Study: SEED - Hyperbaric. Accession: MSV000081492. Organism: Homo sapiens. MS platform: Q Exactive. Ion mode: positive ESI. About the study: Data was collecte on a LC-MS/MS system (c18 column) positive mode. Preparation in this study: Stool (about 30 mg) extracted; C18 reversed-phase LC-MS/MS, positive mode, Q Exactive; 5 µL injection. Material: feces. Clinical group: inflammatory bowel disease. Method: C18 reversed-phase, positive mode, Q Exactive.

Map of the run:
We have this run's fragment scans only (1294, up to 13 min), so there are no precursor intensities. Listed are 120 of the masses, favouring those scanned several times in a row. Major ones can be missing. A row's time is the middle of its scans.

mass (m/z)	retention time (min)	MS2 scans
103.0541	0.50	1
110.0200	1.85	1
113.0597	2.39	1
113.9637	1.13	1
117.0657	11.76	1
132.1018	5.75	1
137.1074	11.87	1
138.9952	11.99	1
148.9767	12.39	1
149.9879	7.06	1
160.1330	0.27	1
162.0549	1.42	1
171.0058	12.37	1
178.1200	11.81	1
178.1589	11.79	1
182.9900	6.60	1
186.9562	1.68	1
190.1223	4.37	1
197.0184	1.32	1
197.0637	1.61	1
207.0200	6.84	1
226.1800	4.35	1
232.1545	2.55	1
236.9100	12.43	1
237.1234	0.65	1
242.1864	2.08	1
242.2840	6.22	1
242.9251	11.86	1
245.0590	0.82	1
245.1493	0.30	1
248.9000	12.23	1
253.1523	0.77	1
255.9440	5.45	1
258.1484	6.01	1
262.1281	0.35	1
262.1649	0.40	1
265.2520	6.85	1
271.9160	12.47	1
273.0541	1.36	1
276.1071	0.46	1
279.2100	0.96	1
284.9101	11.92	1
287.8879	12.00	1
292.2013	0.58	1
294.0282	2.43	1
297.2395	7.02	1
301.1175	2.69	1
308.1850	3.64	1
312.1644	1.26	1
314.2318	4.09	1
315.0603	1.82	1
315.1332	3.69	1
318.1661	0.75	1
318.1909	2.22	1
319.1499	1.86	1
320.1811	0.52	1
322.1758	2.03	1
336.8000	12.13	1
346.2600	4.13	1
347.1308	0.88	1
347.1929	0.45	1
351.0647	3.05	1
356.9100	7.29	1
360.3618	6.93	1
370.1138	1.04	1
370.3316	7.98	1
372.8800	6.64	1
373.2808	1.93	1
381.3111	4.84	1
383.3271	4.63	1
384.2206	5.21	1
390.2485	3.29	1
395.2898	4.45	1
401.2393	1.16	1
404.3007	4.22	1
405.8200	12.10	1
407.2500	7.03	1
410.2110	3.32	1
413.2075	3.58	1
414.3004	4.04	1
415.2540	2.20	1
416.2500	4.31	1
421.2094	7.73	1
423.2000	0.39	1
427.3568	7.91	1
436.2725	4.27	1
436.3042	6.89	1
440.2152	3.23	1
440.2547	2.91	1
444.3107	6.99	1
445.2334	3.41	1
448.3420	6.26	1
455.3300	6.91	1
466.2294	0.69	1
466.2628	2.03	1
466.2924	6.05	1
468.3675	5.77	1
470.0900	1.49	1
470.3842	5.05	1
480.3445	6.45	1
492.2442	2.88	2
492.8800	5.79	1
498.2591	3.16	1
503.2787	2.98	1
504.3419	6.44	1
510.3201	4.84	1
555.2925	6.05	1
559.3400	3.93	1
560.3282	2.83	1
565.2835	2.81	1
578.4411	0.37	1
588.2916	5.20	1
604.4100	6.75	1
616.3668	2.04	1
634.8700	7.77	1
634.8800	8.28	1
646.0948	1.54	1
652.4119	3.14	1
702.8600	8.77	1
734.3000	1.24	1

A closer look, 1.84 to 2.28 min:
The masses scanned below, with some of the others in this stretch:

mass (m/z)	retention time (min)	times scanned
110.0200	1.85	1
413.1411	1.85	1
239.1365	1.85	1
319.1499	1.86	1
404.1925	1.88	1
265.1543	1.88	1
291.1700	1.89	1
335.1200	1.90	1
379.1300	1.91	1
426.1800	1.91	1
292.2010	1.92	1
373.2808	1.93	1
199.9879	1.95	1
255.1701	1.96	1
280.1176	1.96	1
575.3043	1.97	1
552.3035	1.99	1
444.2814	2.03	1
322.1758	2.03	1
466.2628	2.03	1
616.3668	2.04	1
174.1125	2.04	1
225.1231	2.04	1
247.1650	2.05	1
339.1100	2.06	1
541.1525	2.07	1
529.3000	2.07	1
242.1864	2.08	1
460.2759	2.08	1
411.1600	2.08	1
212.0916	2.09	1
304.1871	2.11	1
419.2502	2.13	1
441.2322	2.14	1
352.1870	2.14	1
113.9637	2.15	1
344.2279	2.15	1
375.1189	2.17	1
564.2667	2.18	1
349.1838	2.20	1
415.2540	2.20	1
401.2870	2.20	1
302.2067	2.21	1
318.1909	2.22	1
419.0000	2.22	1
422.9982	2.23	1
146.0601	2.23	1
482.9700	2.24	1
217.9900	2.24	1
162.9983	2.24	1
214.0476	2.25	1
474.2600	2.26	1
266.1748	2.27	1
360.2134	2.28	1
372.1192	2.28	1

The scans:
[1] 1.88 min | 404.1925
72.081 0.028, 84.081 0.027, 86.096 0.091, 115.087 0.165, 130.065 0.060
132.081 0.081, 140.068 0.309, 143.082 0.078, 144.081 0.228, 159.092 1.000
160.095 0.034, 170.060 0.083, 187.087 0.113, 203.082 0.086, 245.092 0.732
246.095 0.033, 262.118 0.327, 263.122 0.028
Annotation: Ion C19H26N5O5+, likely [M+H]+ of C19H25N5O5; structure open. Confidence 0.98.
Structure candidates for C19H25N5O5 [M+H]+, most likely first: 0.22 CC(N)C(=O)NC(C)C(=O)NC(Cc1c[nH]c2ccccc12)C(=O)NCC(=O)O (in silico) | 0.78 none of these
Fragment ions: 86.096 C5H12N+ | 115.087 C5H11N2O+ | 130.065 C9H8N+ | 132.081 C9H10N+ | 143.082 C6H11N2O2+ | 144.081 C10H10N+ | 159.092 C10H11N2+ | 170.060 C11H8NO+ | 187.087 C11H11N2O+ | 203.082 C11H11N2O2+ | 245.092 C13H13N2O3+ | 262.118 C13H16N3O3+

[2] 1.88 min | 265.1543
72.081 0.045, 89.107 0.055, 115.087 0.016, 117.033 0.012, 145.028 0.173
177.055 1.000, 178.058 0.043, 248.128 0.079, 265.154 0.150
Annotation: C14H20N2O3, seen as [M+H]+. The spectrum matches Feruloylputrescine, NCCCCNC(=O)C=Cc1ccc(O)c(OC)c1 (MSI level 2).
Fragment ions: 72.081 C4H10N+ (*CCCCN) | 89.107 C4H13N2+ (*NCCCCN) | 115.087 C5H11N2O+ (*C(=O)NCCCCN) | 117.033 C8H5O+ | 145.028 C9H5O2+ | 177.055 C10H9O3+ feruloyl acylium | 248.128 C14H18NO3+ | 265.154 precursor

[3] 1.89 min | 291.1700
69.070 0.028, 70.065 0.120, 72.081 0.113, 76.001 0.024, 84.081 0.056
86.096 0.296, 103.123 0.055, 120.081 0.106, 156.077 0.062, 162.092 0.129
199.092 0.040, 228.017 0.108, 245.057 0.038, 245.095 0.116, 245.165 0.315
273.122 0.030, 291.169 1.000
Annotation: Ion C16H23N2O3+, likely [M+H]+ of C16H22N2O3; structure open. Confidence 0.81.
Fragment ions: 69.070 C5H9+ | 70.065 C4H8N+ | 72.081 C4H10N+ | 84.081 C5H10N+ | 86.096 C5H12N+ | 103.123 C5H15N2+ | 120.081 C8H10N+ | 162.092 C10H12NO+ | 245.165 C15H21N2O+ | 291.169 precursor

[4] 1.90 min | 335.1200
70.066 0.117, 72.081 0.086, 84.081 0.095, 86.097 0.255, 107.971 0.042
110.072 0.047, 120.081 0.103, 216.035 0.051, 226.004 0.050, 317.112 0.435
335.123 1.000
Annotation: By mass alone: 120.081 C8H10N+, 110.072 C5H8N3+, 86.097 C5H12N+, 84.081 C5H10N+, 72.081 C4H10N+, 70.066 C4H8N+.

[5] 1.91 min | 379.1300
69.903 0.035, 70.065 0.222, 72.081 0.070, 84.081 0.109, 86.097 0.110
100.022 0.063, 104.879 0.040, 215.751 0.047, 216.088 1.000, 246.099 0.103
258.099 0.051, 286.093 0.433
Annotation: By mass alone: 86.097 C5H12N+, 84.081 C5H10N+, 72.081 C4H10N+, 70.065 C4H8N+.

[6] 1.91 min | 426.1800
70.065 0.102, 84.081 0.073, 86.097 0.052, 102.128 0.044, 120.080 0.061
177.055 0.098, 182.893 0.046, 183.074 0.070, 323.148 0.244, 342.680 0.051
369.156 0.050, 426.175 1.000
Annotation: By mass alone: 120.080 C8H10N+, 102.128 C6H16N+, 86.097 C5H12N+, 84.081 C5H10N+, 70.065 C4H8N+. Formula candidates: C17H34NO7P2+ 0.11.

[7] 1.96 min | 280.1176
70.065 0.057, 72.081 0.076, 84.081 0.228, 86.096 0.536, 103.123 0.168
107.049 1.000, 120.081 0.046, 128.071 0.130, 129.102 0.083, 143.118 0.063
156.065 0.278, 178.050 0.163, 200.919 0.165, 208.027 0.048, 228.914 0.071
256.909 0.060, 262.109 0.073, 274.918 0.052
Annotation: Ion C14H18NO5+, likely [M+H]+ of C14H17NO5; structure open. Confidence 0.92.
Fragment ions: 70.065 C4H8N+ | 72.081 C4H10N+ | 84.081 C5H10N+ | 86.096 C5H12N+ | 107.049 C7H7O+ | 120.081 C8H10N+ | 128.071 C6H10NO2+ | 156.065 C7H10NO3+ | 178.050 C9H8NO3+

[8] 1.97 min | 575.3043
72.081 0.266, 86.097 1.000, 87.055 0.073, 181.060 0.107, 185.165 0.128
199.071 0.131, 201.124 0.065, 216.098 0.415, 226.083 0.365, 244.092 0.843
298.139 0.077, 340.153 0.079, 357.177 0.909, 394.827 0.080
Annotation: Ion C24H43N6O10+, likely [M+H]+ of C24H42N6O10; structure open. Confidence 0.88.
Fragment ions: 72.081 C4H10N+ | 86.097 C5H12N+ | 87.055 C3H7N2O+ | 185.165 C10H21N2O+ | 199.071 C8H11N2O4+ | 201.124 C9H17N2O3+ | 216.098 C8H14N3O4+ | 226.083 C9H12N3O4+ | 244.092 C9H14N3O5+ | 357.177 C15H25N4O6+

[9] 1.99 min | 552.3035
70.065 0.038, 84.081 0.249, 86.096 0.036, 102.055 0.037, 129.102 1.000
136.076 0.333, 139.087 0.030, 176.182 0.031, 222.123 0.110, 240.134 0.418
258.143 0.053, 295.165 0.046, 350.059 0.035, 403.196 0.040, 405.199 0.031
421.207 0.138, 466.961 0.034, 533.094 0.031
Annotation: Ion C26H42N5O8+, likely [M+H]+ of C26H41N5O8; structure open. Confidence 0.97.
Structure candidates for C26H41N5O8 [M+H]+, most likely first: 0.06 CCC(C)C(NC(=O)C(Cc1ccc(O)cc1)NC(=O)C(CCCCN)NC(=O)C(N)CCC(=O)O)C(=O)O (in silico) | 0.05 CC(C)CC(NC(=O)C(Cc1ccc(O)cc1)NC(=O)C(CCCCN)NC(=O)C(N)CCC(=O)O)C(=O)O (in silico) | 0.89 none of these
Fragment ions: 84.081 C5H10N+ | 129.102 C6H13N2O+ | 136.076 C8H10NO+ | 222.123 C11H16N3O2+ | 240.134 C11H18N3O3+ | 295.165 C15H23N2O4+ | 421.207 C20H29N4O6+

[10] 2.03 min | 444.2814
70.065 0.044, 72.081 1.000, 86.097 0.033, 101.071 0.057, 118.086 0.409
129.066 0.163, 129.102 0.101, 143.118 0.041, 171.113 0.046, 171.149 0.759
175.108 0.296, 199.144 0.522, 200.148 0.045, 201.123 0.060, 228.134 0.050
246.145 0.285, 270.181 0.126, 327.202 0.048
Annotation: Ion C20H38N5O6+, likely [M+H]+ of C20H37N5O6; structure open. Confidence 0.99.
Structure candidates for C20H37N5O6 [M+H]+, most likely first: 0.21 CC(NC(=O)C(NC(=O)C(N)C(C)C)C(C)C)C(=O)NCC(=O)NC(C(=O)O)C(C)C (in silico) | 0.79 none of these
Fragment ions: 70.065 C4H8N+ | 72.081 C4H10N+ | 101.071 C4H9N2O+ | 118.086 C5H12NO2+ | 129.066 C5H9N2O2+ | 129.102 C6H13N2O+ | 143.118 C7H15N2O+ | 171.113 C8H15N2O2+ | 171.149 C9H19N2O+ | 175.108 C7H15N2O3+ | 199.144 C10H19N2O2+ | 201.123 C9H17N2O3+ | 228.134 C10H18N3O3+ | 246.145 C10H20N3O4+ | 270.181 C13H24N3O3+ | 327.202 C15H27N4O4+

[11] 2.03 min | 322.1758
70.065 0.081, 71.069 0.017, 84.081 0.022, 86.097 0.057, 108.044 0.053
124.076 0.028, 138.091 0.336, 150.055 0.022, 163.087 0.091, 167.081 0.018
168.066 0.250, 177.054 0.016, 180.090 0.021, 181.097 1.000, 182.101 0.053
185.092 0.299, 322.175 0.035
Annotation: Ion formula probably C16H24N3O4+. This ion alone may not settle the call. Confidence 0.73.
Fragment ions: 70.065 C4H8N+ | 86.097 C5H12N+ | 108.044 C6H6NO+ | 138.091 C8H12NO+ | 163.087 C9H11N2O+ | 168.066 C8H10NO3+ | 181.097 C9H13N2O2+ | 185.092 C8H13N2O3+ | 322.175 precursor

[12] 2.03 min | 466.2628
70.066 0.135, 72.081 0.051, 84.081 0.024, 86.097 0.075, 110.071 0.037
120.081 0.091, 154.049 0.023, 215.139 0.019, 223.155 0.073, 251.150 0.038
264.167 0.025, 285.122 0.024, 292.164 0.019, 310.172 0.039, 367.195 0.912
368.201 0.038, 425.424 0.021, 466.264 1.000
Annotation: Comes out with scan 10, and together they fit one molecule, C20H37N5O6, as [M+H]+ there and [M+Na]+ here. That would make the ion C20H37N5NaO6+.
Fragment ions: 70.066 C4H8N+ | 72.081 C4H10N+ | 86.097 C5H12N+ | 110.071 C5H8N3+ | 120.081 C8H10N+ | 223.155 C11H19N4O+ | 251.150 C12H19N4O2+ | 310.172 C10H24N5O6+ | 367.195 C15H28N4NaO5+ | 466.264 precursor

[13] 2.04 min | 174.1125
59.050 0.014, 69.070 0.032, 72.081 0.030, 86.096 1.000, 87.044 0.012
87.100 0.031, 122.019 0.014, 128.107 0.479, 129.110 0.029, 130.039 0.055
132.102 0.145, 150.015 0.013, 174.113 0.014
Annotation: Ion C8H16NO3+, likely [M+H]+ of C8H15NO3; structure open. Confidence 0.99.
Structure candidates for C8H15NO3 [M+H]+, most likely first: 0.19 N-acetyl-l-leucine, CC(=O)NC(CC(C)C)C(=O)O | 0.12 N-Acetyl-allo-isoleucine, CCC(C)C(NC(C)=O)C(=O)O | 0.10 N-acetyl-d-norleucine, CCCCC(NC(C)=O)C(=O)O | 0.59 none of these
Fragment ions: 86.096 C5H12N+ | 128.107 C7H14NO+ | 132.102 C6H14NO2+ | 174.113 precursor

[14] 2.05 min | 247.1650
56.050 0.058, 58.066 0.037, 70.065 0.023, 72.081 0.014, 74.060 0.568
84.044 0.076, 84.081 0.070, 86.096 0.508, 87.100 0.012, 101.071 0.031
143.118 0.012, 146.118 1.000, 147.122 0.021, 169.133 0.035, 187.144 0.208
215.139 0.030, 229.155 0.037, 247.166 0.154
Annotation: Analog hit: Thr-Ile | CCC(C)C(NC(=O)C(N)C(C)O)C(=O)O | [M+H]+ | delta +14.0157 | +CH2. Formula C11H22N2O4, [M+H]+. Reads as one more CH2 (methylated form or homolog). The formula is firmer than the structure.
Fragment ions: 56.050 C3H6N+ | 58.066 C3H8N+ | 70.065 C4H8N+ | 72.081 C4H10N+ | 74.060 C3H8NO+ | 84.044 C4H6NO+ | 84.081 C5H10N+ | 86.096 C5H12N+ | 101.071 C4H9N2O+ | 143.118 C7H15N2O+ | 146.118 C7H16NO2+ | 169.133 C9H17N2O+ | 187.144 C9H19N2O2+ | 215.139 C10H19N2O3+ | 229.155 C11H21N2O3+ | 247.166 precursor

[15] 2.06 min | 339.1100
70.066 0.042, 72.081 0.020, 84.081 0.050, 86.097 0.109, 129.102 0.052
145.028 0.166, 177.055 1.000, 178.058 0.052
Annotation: By mass alone: 129.102 C6H13N2O+, 86.097 C5H12N+, 84.081 C5H10N+. Formula candidates: C16H20ClN2O4+ 0.08.

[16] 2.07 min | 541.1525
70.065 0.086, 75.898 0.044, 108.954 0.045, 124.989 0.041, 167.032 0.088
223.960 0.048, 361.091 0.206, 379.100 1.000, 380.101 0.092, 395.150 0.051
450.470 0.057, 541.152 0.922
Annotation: Mass differences fit C6H10O5 to 379.100. By mass alone: 70.065 C4H8N+. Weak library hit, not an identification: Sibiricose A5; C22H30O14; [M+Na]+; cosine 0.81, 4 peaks.

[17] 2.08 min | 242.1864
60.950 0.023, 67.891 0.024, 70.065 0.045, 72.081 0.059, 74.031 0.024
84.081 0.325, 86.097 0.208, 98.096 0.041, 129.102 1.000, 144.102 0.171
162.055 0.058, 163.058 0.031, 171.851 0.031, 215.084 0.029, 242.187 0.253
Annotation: The ion is C12H24N3O2+. Confidence 0.98.
Structure candidates, most likely first: 0.08 isoleucyl-lysine, CCC(C)C(N)C(=O)NC(CCCCN)C(=O)O as [M+H-H2O]+ | 0.08 3-(4-aminobutyl)-6-(2-methylpropyl)piperazine-2,5-dione, CC(C)CC1NC(=O)C(CCCCN)NC1=O as [M+H]+ | 0.84 none of these
Fragment ions: 70.065 C4H8N+ | 72.081 C4H10N+ | 84.081 C5H10N+ | 86.097 C5H12N+ | 98.096 C6H12N+ | 129.102 C6H13N2O+ | 144.102 C7H14NO2+ | 242.187 precursor

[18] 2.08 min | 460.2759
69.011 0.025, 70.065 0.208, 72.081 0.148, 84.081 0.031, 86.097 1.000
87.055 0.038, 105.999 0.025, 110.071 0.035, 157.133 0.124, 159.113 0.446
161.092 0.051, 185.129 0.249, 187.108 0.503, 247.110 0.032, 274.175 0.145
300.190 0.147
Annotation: Ion C20H38N5O7+, likely [M+H]+ of C20H37N5O7; structure open. Confidence 0.96. Likely class: Carboxylic acids and derivatives.
Structure candidates for C20H37N5O7 [M+H]+, most likely first: 0.11 CCC(C)C(NC(=O)C(NC(=O)C(N)CO)C(C)C)C(=O)NC(C)C(=O)NC(C)C(=O)O (in silico) | 0.89 none of these
Fragment ions: 70.065 C4H8N+ | 72.081 C4H10N+ | 86.097 C5H12N+ | 157.133 C8H17N2O+ | 159.113 C7H15N2O2+ | 161.092 C6H13N2O3+ | 185.129 C9H17N2O2+ | 187.108 C8H15N2O3+

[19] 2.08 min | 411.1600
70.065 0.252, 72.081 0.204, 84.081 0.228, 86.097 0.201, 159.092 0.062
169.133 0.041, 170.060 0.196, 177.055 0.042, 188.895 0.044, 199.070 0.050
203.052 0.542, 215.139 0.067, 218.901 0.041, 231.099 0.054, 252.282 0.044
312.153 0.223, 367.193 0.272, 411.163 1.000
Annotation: By mass alone: 169.133 C9H17N2O+, 86.097 C5H12N+, 84.081 C5H10N+, 72.081 C4H10N+, 70.065 C4H8N+.

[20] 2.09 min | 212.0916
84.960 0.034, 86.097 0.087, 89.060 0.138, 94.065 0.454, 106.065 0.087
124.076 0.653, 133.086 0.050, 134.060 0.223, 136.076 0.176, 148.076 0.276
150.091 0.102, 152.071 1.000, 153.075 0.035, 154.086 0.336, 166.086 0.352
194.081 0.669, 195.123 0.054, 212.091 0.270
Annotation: Ion C10H14NO4+, likely [M+H]+ of C10H13NO4; structure open. Confidence 0.96.
Fragment ions: 89.060 C4H9O2+ | 94.065 C6H8N+ | 106.065 C7H8N+ | 124.076 C7H10NO+ | 134.060 C8H8NO+ | 136.076 C8H10NO+ | 148.076 C9H10NO+ | 150.091 C9H12NO+ | 152.071 C8H10NO2+ | 154.086 C8H12NO2+ | 166.086 C9H12NO2+ | 194.081 C10H12NO3+ | 212.091 precursor

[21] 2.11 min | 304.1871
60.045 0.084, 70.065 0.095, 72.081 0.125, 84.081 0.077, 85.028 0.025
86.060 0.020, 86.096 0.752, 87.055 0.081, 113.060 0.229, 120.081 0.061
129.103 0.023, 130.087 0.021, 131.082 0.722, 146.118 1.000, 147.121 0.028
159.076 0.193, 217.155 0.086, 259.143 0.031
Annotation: Ion C13H26N3O5+, likely [M+H]+ of C13H25N3O5; structure open. Confidence 0.99. Likely class: Polypeptides.
Fragment ions: 60.045 C2H6NO+ | 70.065 C4H8N+ | 72.081 C4H10N+ | 84.081 C5H10N+ | 86.096 C5H12N+ | 87.055 C3H7N2O+ | 113.060 C6H9O2+ | 120.081 C8H10N+ | 131.082 C5H11N2O2+ | 146.118 C7H16NO2+ | 159.076 C6H11N2O3+ | 217.155 C10H21N2O3+

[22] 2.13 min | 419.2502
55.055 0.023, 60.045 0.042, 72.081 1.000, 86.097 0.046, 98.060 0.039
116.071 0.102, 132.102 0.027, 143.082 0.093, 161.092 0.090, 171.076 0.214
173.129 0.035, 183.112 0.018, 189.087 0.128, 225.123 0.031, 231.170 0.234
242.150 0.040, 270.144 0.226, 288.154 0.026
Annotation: Ion C18H35N4O7+, likely [M+H]+ of C18H34N4O7; structure open. Confidence 0.98. Likely class: Carboxylic acids and derivatives.
Structure candidates for C18H34N4O7 [M+H]+, most likely first: 0.22 CC(C)CC(NC(=O)C(NC(=O)C(NC(=O)C(N)CO)C(C)O)C(C)C)C(=O)O | 0.03 CCC(C)C(NC(=O)C(NC(=O)C(NC(=O)C(N)CO)C(C)O)C(C)C)C(=O)O (in silico) | 0.75 none of these
Fragment ions: 60.045 C2H6NO+ | 72.081 C4H10N+ | 86.097 C5H12N+ | 116.071 C5H10NO2+ | 143.082 C6H11N2O2+ | 161.092 C6H13N2O3+ | 171.076 C7H11N2O3+ | 189.087 C7H13N2O4+ | 231.170 C11H23N2O3+ | 270.144 C12H20N3O4+

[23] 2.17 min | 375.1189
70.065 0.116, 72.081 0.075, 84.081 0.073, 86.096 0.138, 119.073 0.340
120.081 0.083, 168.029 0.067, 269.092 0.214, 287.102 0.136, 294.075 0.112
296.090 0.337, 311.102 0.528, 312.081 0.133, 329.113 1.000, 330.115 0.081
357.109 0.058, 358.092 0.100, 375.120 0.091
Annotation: Ion C18H19N2O7+, likely [M+H]+ of C18H18N2O7; structure open. Confidence 0.97. Likely class: Carboxylic acids and derivatives.
Fragment ions: 70.065 C4H8N+ | 72.081 C4H10N+ | 84.081 C5H10N+ | 86.096 C5H12N+ | 119.073 C8H9N+• | 120.081 C8H10N+ | 168.029 C7H6NO4+ | 269.092 C15H13N2O3+ | 287.102 C15H15N2O4+ | 294.075 C17H12NO4+ | 311.102 C17H15N2O4+ | 329.113 C17H17N2O5+ | 357.109 C18H17N2O6+ | 358.092 C18H16NO7+ | 375.120 precursor

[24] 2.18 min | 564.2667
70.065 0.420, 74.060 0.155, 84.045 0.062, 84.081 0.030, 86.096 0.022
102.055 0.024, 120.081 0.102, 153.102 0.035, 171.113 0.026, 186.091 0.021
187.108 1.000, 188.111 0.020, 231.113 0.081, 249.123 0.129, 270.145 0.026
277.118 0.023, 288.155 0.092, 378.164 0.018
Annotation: The ion is C26H38N5O9+. Confidence 1.00.
Fragment ions: 70.065 C4H8N+ | 74.060 C3H8NO+ | 84.045 C4H6NO+ | 120.081 C8H10N+ | 187.108 C8H15N2O3+ | 231.113 C13H15N2O2+ | 249.123 C13H17N2O3+ | 288.155 C12H22N3O5+

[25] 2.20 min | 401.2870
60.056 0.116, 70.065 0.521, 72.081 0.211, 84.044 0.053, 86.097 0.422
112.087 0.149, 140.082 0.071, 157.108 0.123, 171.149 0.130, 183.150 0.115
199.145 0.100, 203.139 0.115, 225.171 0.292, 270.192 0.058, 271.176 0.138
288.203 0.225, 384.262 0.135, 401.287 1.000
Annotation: Ion C18H37N6O4+, likely [M+H]+ of C18H36N6O4; structure open. Confidence 0.97.
Structure candidates for C18H36N6O4 [M+H]+, most likely first: 0.08 Arg-Ile-Ile, CCC(C)C(NC(=O)C(NC(=O)C(N)CCCN=C(N)N)C(C)CC)C(=O)O | 0.04 Arg-Ile-Leu, CCC(C)C(NC(=O)C(N)CCCN=C(N)N)C(=O)NC(CC(C)C)C(=O)O | 0.04 Arg-Leu-Ile, CCC(C)C(NC(=O)C(CC(C)C)NC(=O)C(N)CCCN=C(N)N)C(=O)O | 0.84 none of these
Fragment ions: 70.065 C4H8N+ | 72.081 C4H10N+ | 84.044 C4H6NO+ | 86.097 C5H12N+ | 112.087 C5H10N3+ | 140.082 C6H10N3O+ | 157.108 C6H13N4O+ | 171.149 C9H19N2O+ | 183.150 C10H19N2O+ | 199.145 C10H19N2O2+ | 203.139 C9H19N2O3+ | 225.171 C11H21N4O+ | 270.192 C12H24N5O2+ | 271.176 C12H23N4O3+ | 288.203 C12H26N5O3+ | 384.262 C18H34N5O4+ | 401.287 precursor

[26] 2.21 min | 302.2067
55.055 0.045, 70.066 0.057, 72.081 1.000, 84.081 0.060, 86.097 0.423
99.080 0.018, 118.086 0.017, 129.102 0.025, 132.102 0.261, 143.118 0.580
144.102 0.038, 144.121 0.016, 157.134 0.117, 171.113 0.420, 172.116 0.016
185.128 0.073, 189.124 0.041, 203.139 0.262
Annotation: Ion C14H28N3O4+, likely [M+H]+ of C14H27N3O4; structure open. Confidence 0.98.
Structure candidates for C14H27N3O4 [M+H]+, most likely first: 0.17 Ala-Val-Ile, CCC(C)C(NC(=O)C(NC(=O)C(C)N)C(C)C)C(=O)O | 0.12 Ala-Val-Leu, CC(C)CC(NC(=O)C(NC(=O)C(C)N)C(C)C)C(=O)O | 0.71 none of these
Fragment ions: 55.055 C4H7+ | 70.066 C4H8N+ | 72.081 C4H10N+ | 84.081 C5H10N+ | 86.097 C5H12N+ | 132.102 C6H14NO2+ | 143.118 C7H15N2O+ | 157.134 C8H17N2O+ | 171.113 C8H15N2O2+ | 185.128 C9H17N2O2+ | 189.124 C8H17N2O3+ | 203.139 C9H19N2O3+

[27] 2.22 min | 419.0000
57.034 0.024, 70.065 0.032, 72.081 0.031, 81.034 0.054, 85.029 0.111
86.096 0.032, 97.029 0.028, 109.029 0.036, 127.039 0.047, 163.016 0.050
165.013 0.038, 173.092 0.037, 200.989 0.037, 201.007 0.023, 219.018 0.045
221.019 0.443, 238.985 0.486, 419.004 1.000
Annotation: Formula candidates: C10H13KN4O10P+ 0.60. The first would be C10H13N4O10P as [M+K]+. Assuming C10H13KN4O10P+: fragment formulas: 221.019 C9H5N2O5+, 200.989 C4HN4O6+, 173.092 C7H13N2O3+, 109.029 C6H5O2+, 97.029 C5H5O2+, 85.029 C4H5O2+, 81.034 C5H5O+, 72.081 C4H10N+, 70.065 C4H8N+, 57.034 C3H5O+.

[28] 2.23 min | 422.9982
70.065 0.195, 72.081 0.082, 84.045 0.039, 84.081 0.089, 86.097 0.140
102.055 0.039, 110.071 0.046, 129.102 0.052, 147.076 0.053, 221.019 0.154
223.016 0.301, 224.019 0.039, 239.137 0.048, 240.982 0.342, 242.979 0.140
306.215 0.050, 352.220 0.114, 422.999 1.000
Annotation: By mass alone: 147.076 C5H11N2O3+, 129.102 C6H13N2O+, 110.071 C5H8N3+, 102.055 C4H8NO2+, 86.097 C5H12N+, 84.081 C5H10N+, 84.045 C4H6NO+, 72.081 C4H10N+, 70.065 C4H8N+.

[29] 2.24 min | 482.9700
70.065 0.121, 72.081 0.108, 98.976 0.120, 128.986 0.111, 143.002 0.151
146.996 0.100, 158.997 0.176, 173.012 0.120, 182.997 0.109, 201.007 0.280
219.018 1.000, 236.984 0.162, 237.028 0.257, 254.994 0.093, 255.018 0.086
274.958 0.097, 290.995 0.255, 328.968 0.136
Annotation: Reads as metal adduct ion. Confidence 0.55.

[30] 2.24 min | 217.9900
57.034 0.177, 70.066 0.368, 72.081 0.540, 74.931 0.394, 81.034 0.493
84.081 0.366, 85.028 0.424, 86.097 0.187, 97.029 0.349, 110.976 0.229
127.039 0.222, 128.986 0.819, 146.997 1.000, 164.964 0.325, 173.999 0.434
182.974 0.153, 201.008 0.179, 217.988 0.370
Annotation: Unassigned.

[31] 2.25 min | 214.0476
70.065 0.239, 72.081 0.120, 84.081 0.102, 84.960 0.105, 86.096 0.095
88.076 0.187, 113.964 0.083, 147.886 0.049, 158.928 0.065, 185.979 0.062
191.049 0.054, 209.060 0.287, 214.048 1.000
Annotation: Ion formula probably C10H9NNaO3+. This ion alone may not settle the call.

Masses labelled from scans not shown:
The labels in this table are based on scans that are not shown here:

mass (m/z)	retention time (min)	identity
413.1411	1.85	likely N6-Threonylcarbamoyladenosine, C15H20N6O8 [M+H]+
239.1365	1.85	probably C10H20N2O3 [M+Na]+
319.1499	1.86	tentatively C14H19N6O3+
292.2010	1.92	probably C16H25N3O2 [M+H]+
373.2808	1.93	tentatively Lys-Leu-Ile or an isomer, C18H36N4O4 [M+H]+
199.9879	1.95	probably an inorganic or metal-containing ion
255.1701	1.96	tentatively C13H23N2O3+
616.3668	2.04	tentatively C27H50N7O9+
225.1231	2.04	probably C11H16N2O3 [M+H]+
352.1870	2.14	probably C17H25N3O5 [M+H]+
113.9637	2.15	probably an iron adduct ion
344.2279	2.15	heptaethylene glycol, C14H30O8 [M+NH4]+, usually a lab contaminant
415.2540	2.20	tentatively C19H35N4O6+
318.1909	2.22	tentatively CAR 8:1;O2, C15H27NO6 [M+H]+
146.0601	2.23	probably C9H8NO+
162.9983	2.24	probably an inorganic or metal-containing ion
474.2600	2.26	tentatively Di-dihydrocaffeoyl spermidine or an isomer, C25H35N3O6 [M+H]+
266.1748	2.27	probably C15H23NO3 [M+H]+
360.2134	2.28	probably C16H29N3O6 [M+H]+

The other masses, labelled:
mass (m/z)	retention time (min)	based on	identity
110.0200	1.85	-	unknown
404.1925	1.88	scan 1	probably C19H25N5O5 [M+H]+
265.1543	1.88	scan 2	putatively Feruloylputrescine, C14H20N2O3 [M+H]+
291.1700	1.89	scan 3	probably C16H22N2O3 [M+H]+
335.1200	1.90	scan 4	unknown
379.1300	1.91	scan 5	unknown
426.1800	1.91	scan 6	unknown
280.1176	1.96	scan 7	probably C14H17NO5 [M+H]+
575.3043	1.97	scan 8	probably C24H42N6O10 [M+H]+
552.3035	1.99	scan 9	probably C26H41N5O8 [M+H]+
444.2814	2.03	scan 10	probably C20H37N5O6 [M+H]+
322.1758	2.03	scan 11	tentatively C16H24N3O4+
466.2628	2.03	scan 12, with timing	probably [M+Na]+ of the molecule that gives 444.2814 (C20H37N5O6)
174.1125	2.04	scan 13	probably C8H15NO3 [M+H]+
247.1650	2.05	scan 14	probably C11H22N2O4 [M+H]+
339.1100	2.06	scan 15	unknown
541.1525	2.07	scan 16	unknown
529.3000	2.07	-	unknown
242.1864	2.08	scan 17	C12H24N3O2+
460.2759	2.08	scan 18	probably C20H37N5O7 [M+H]+
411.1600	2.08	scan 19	unknown
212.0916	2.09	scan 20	probably C10H13NO4 [M+H]+
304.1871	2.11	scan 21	probably C13H25N3O5 [M+H]+
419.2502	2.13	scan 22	probably C18H34N4O7 [M+H]+
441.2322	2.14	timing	probably [M+Na]+ of the molecule that gives 419.2502 (C18H34N4O7)
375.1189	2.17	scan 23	probably C18H18N2O7 [M+H]+
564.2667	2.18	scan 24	C26H38N5O9+
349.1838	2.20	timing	probably [M+Na]+ of the molecule that gives 344.2279 (heptaethylene glycol), usually a lab contaminant
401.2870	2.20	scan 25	probably C18H36N6O4 [M+H]+
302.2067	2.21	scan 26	probably C14H27N3O4 [M+H]+
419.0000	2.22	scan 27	unknown
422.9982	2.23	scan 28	unknown
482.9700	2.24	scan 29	probably a metal adduct ion
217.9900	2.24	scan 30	unknown
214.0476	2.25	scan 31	tentatively C10H9NNaO3+
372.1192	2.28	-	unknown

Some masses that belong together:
- At 2.03 min, 2 masses probably come from one molecule, C20H37N5O6: 444.2814 [M+H]+ and 466.2628 [M+Na]+.
- At 2.13 min, 2 masses probably come from one molecule, C18H34N4O7: 419.2502 [M+H]+ and 441.2322 [M+Na]+.
- At 2.15 min, 2 masses probably come from one molecule, heptaethylene glycol (C14H30O8), usually a lab contaminant: 344.2279 [M+NH4]+ and 349.1838 [M+Na]+.